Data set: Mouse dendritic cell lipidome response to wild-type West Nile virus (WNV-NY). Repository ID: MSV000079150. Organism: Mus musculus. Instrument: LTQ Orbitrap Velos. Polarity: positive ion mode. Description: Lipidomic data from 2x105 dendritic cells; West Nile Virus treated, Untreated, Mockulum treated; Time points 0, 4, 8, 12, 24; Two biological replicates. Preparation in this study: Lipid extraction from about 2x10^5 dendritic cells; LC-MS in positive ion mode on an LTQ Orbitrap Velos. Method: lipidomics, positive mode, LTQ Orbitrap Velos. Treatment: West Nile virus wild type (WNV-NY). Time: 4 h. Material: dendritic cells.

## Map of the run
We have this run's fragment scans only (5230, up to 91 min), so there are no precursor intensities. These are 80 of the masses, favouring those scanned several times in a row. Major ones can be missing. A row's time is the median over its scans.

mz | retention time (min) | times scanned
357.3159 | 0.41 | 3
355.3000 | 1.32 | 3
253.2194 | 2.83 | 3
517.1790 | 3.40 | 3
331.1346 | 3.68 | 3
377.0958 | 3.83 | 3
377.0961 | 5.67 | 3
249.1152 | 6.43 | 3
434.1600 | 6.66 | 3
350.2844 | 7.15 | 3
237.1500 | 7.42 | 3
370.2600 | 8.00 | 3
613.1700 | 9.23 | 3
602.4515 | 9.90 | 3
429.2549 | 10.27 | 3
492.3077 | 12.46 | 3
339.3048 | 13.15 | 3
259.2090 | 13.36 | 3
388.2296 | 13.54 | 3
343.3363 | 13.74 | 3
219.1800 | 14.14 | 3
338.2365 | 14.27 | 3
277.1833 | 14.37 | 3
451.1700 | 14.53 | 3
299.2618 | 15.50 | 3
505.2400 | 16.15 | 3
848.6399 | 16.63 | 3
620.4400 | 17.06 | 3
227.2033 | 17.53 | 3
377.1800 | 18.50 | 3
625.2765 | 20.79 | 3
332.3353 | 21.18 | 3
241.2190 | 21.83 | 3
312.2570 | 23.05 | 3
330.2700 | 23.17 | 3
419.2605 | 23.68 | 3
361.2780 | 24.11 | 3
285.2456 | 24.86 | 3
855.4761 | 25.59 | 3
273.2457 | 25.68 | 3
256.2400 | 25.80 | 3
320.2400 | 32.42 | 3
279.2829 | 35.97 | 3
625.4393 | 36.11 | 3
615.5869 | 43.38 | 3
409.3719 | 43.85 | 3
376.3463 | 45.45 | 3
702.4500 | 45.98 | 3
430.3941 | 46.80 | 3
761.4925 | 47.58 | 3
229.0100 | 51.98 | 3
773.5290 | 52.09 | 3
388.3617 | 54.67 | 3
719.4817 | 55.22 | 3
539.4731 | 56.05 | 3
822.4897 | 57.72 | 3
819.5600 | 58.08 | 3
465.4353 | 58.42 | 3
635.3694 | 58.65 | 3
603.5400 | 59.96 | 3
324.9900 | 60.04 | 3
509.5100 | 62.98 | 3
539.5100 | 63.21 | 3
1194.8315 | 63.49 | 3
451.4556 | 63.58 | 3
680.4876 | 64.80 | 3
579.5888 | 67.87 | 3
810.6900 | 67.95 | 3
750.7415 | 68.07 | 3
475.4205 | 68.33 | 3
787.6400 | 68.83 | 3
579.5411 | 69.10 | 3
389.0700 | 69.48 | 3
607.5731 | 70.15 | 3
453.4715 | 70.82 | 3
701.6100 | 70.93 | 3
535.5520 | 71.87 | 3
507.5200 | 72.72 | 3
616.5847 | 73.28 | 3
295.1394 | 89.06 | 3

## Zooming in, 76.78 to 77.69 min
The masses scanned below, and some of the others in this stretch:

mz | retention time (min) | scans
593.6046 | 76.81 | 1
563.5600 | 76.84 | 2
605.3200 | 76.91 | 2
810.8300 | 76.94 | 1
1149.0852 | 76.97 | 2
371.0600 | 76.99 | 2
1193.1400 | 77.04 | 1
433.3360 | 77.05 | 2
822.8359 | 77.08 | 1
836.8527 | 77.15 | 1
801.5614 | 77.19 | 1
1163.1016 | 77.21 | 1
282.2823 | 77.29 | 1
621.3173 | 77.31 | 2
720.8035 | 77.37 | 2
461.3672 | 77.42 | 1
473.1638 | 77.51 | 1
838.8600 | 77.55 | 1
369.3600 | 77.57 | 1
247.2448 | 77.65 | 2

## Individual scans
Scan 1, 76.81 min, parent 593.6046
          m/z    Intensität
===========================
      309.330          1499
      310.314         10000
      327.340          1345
Likely CCCCCCCCCCCCCCCCCC(=O)NCCNC(=O)CCCCCCCCCCCCCCCCC or a close isomer (C38H76N2O2, [M+H]+).
Assigned peaks:
- 309.330 C20H41N2+
- 310.314 C20H40NO+
- 327.340 C20H43N2O+

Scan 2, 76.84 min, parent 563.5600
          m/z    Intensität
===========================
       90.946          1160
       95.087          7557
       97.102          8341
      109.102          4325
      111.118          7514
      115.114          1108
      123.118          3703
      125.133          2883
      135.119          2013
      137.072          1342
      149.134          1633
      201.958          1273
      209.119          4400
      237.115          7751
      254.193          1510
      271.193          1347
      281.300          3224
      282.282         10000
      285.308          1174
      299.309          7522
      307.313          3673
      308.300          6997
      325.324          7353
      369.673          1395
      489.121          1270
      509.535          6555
Tentative composition C36H71N2O2+.
Assigned peaks:
- 95.087 C7H11+
- 97.102 C7H13+
- 109.102 C8H13+
- 111.118 C8H15+
- 115.114 C7H15O+
- 123.118 C9H15+
- 125.133 C9H17+
- 135.119 C10H15+
- 137.072 C7H9N2O+
- 149.134 C11H17+
- 281.300 C18H37N2+
- 282.282 C18H36NO+
- 299.309 C18H39N2O+
- 307.313 C20H39N2+
- 308.300 C20H38NO+
- 325.324 C20H41N2O+
- 509.535 C34H69O2+ (loss of C2H2N2)

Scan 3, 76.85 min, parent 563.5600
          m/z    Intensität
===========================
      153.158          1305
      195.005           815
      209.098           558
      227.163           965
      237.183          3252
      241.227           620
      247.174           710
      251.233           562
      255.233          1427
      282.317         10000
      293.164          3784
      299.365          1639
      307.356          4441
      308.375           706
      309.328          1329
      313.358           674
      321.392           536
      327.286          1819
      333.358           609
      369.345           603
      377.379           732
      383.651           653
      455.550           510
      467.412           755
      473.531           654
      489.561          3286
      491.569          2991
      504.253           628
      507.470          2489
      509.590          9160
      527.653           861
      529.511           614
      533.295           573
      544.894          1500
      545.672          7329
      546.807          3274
Tentative composition C36H71N2O2+. A better scan would help confirm this. Some main peaks are unassigned, so the spectrum may be mixed.

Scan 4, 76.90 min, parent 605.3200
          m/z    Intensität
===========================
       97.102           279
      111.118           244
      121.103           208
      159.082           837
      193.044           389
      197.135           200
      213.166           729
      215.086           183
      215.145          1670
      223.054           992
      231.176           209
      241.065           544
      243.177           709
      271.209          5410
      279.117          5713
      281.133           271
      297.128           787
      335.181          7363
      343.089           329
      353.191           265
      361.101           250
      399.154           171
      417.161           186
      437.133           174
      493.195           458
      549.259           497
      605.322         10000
Putatively Bis (2,4-di-tert-butylphenyl) pentaerythritol diphosphite (C33H50O6P2, [M+H]+): CC(C)(C)c1ccc(OP2OCC3(CO2)COP(Oc2ccc(C(C)(C)C)cc2C(C)(C)C)OC3)c(C(C)(C)C)c1.
Assigned peaks:
- 159.082 C11H11O+
- 213.166 C16H21+
- 215.145 C15H19O+
- 243.177 C17H23O+
- 271.209 C19H27O+
- 605.322 precursor

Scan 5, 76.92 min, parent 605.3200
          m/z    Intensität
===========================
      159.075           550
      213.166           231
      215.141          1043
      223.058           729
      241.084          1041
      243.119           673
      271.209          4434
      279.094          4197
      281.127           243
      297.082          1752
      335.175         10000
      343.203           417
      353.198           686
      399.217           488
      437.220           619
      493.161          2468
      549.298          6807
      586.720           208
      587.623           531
Likely Bis (2,4-di-tert-butylphenyl) pentaerythritol diphosphite, CC(C)(C)c1ccc(OP2OCC3(CO2)COP(Oc2ccc(C(C)(C)C)cc2C(C)(C)C)OC3)c(C(C)(C)C)c1 (C33H50O6P2, [M+H]+). A better scan would help confirm this.
Candidates for C33H50O6P2 [M+H]+, with the chance of each:
- Bis (2,4-di-tert-butylphenyl) pentaerythritol diphosphite, CC(C)(C)c1ccc(OP2OCC3(CO2)COP(Oc2ccc(C(C)(C)C)cc2C(C)(C)C)OC3)c(C(C)(C)C)c1 (73%)
- none of these (27%)
Assigned peaks:
- 271.209 C19H27O+
- 549.298 C30H47O5P2+ (loss of C3H4O)

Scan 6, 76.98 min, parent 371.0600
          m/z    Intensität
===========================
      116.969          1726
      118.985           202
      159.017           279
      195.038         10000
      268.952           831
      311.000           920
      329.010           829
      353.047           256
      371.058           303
Likely metal adduct ion. A better scan would help confirm this.

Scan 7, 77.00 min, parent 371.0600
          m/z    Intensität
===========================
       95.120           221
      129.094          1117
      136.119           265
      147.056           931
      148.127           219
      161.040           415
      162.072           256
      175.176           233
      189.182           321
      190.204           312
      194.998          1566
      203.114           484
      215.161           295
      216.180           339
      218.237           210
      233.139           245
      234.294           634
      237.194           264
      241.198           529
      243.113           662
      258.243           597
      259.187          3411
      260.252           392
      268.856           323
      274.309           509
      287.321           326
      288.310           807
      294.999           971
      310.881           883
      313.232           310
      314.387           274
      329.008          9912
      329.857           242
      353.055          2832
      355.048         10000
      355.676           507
Likely metal adduct ion. A better scan would help confirm this.

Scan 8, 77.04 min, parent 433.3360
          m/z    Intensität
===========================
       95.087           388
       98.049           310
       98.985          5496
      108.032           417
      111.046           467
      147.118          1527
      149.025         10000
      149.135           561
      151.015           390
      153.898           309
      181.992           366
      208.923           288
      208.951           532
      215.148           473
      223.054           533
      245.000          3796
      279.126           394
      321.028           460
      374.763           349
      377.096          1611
Tentative composition C27H45O4+. A better scan would help confirm this.
Assigned peaks:
- 111.046 C6H7O2+
- 147.118 C11H15+
- 149.025 C8H5O3+
- 149.135 C11H17+
- 215.148 C15H19O+

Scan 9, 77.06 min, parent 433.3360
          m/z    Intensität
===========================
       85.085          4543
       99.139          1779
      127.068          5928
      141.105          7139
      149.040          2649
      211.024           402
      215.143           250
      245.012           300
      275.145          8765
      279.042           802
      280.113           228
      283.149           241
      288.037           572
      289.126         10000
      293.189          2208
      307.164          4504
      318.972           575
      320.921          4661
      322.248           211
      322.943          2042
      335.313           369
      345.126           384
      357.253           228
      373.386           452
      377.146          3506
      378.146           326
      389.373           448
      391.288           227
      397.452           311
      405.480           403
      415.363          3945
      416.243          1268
Tentative composition C27H45O4+. A better scan would help confirm this. Some main peaks are unassigned, so the spectrum may be mixed.

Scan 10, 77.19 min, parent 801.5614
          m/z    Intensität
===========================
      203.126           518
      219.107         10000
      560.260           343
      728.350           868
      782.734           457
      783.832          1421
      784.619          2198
Tentatively Irganox 3114, CC(C)(C)c1cc(Cn2c(=O)n(Cc3cc(C(C)(C)C)c(O)c(C(C)(C)C)c3)c(=O)n(Cc3cc(C(C)(C)C)c(O)c(C(C)(C)C)c3)c2=O)cc(C(C)(C)C)c1O (C48H69N3O6, [M+NH4]+). A better scan would help confirm this.
Candidates for C48H69N3O6 [M+NH4]+, with the chance of each:
- Irganox 3114, CC(C)(C)c1cc(Cn2c(=O)n(Cc3cc(C(C)(C)C)c(O)c(C(C)(C)C)c3)c(=O)n(Cc3cc(C(C)(C)C)c(O)c(C(C)(C)C)c3)c2=O)cc(C(C)(C)C)c1O (67%)
- none of these (33%)

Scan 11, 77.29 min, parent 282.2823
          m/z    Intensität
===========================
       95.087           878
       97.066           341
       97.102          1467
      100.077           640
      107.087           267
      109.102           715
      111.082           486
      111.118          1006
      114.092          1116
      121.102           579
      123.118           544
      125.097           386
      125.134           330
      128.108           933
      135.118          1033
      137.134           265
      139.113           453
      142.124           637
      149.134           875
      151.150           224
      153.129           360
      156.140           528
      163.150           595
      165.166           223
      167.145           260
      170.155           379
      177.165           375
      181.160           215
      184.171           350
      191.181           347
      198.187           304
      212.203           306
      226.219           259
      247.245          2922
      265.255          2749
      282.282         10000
Tentatively the lipid FA 18:1 amide (C18H35NO, [M+H]+).
Assigned peaks:
- 95.087 C7H11+
- 97.066 C6H9O+
- 97.102 C7H13+
- 100.077 C5H10NO+
- 107.087 C8H11+
- 109.102 C8H13+
- 111.082 C7H11O+
- 111.118 C8H15+
- 114.092 C6H12NO+
- 121.102 C9H13+
- 123.118 C9H15+
- 125.097 C8H13O+
- 125.134 C9H17+
- 128.108 C7H14NO+
- 135.118 C10H15+
- 137.134 C10H17+
- 139.113 C9H15O+
- 142.124 C8H16NO+
- 149.134 C11H17+
- 151.150 C11H19+
- 153.129 C10H17O+
- 156.140 C9H18NO+
- 165.166 C12H21+
- 167.145 C11H19O+
- 170.155 C10H20NO+
- 181.160 C12H21O+
- 184.171 C11H22NO+ (loss of C7H14)
- 198.187 C12H24NO+ (loss of C6H12)
- 212.203 C13H26NO+ (loss of C5H10)
- 226.219 C14H28NO+ (loss of C4H8)
- 247.245 C18H31+ (loss of H2O + NH3)
- 265.255 C18H33O+ (loss of NH3)
- 282.282 precursor

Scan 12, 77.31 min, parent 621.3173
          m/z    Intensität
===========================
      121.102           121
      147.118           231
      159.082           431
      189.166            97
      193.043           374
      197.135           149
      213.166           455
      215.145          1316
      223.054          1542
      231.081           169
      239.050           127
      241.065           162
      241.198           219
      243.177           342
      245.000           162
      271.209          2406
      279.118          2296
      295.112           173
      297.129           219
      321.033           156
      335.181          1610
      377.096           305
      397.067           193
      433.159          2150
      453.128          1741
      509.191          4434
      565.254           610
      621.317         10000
Likely formula C33H50O7P2 ([M+H]+, ion C33H51O7P2+).
Assigned peaks:
- 147.118 C11H15+
- 159.082 C11H11O+
- 213.166 C16H21+
- 215.145 C15H19O+
- 241.198 C18H25+
- 243.177 C17H23O+
- 271.209 C19H27O+
- 377.096 C15H23O7P2+
- 397.067 C17H19O7P2+
- 433.159 C19H31O7P2+
- 453.128 C21H27O7P2+
- 509.191 C25H35O7P2+
- 565.254 C29H43O7P2+ (loss of C4H8)
- 621.317 precursor

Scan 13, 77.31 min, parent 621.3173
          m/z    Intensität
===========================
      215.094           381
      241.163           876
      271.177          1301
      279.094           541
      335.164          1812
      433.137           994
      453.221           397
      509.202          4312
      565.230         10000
Ion formula C33H51O7P2+; adduct and structure open. A better scan would help confirm this. Some main peaks are unassigned, so the spectrum may be mixed.

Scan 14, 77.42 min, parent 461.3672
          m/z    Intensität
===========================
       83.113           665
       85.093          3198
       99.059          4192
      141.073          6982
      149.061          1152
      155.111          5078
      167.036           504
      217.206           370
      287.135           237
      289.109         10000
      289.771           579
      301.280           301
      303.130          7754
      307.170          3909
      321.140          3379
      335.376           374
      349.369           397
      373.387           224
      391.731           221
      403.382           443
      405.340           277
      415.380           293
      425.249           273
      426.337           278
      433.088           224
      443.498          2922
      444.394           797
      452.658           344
Tentative composition C29H49O4+. A better scan would help confirm this. Some main peaks are unassigned, so the spectrum may be mixed.

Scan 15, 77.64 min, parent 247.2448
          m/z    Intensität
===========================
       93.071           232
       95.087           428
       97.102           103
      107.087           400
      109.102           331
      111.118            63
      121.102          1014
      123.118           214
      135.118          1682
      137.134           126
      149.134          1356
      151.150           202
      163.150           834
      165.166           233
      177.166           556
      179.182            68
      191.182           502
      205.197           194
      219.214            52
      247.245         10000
Ion formula C18H31+; adduct and structure open.
Assigned peaks:
- 93.071 C7H9+
- 95.087 C7H11+
- 97.102 C7H13+
- 107.087 C8H11+
- 109.102 C8H13+
- 121.102 C9H13+
- 123.118 C9H15+
- 135.118 C10H15+
- 137.134 C10H17+
- 149.134 C11H17+ (loss of C7H14)
- 151.150 C11H19+ (loss of C7H12)
- 163.150 C12H19+ (loss of C6H12)
- 165.166 C12H21+ (loss of C6H10)
- 177.166 C13H21+ (loss of C5H10)
- 179.182 C13H23+ (loss of C5H8)
- 191.182 C14H23+ (loss of C4H8)
- 205.197 C15H25+ (loss of C3H6)
- 247.245 precursor

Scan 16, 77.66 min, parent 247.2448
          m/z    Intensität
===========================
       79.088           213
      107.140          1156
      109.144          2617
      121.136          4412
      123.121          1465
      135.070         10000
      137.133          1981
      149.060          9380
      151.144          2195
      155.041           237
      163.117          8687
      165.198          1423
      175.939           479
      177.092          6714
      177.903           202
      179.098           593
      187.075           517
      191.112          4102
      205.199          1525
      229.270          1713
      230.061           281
Ion formula C18H31+; adduct and structure open. A better scan would help confirm this. Some main peaks are unassigned, so the spectrum may be mixed.

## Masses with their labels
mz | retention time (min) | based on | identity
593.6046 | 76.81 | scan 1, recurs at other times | likely CCCCCCCCCCCCCCCCCC(=O)NCCNC(=O)CCCCCCCCCCCCCCCCC or an isomer, C38H76N2O2 [M+H]+, usually a lab contaminant (perhaps background, or a peak's tail)
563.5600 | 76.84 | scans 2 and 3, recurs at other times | tentatively C36H71N2O2+ (perhaps background, or a peak's tail)
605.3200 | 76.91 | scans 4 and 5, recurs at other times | putatively Bis (2,4-di-tert-butylphenyl) pentaerythritol diphosphite, C33H50O6P2 [M+H]+, usually a lab contaminant (perhaps background, or a peak's tail)
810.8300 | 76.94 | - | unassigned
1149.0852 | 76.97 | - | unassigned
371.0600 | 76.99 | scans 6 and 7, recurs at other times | probably a metal adduct ion (perhaps background, or a peak's tail)
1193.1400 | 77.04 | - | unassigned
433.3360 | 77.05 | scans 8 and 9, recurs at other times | tentatively C27H45O4+ (perhaps background, or a peak's tail)
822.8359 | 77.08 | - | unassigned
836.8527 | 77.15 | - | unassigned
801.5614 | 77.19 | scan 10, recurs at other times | tentatively Irganox 3114, C48H69N3O6 [M+NH4]+, usually a lab contaminant (perhaps background, or a peak's tail)
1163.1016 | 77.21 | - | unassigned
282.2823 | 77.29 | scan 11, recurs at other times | tentatively FA 18:1 amide, C18H35NO [M+H]+, usually a lab contaminant (perhaps background, or a peak's tail)
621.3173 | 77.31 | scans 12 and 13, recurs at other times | probably C33H50O7P2 [M+H]+ (perhaps background, or a peak's tail)
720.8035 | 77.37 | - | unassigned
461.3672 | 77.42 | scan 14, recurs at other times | tentatively C29H49O4+ (the spectrum may be mixed) (perhaps background, or a peak's tail)
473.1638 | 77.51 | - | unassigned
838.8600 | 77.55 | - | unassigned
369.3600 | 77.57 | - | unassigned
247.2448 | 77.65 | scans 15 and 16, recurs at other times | C18H31+ (perhaps background, or a peak's tail)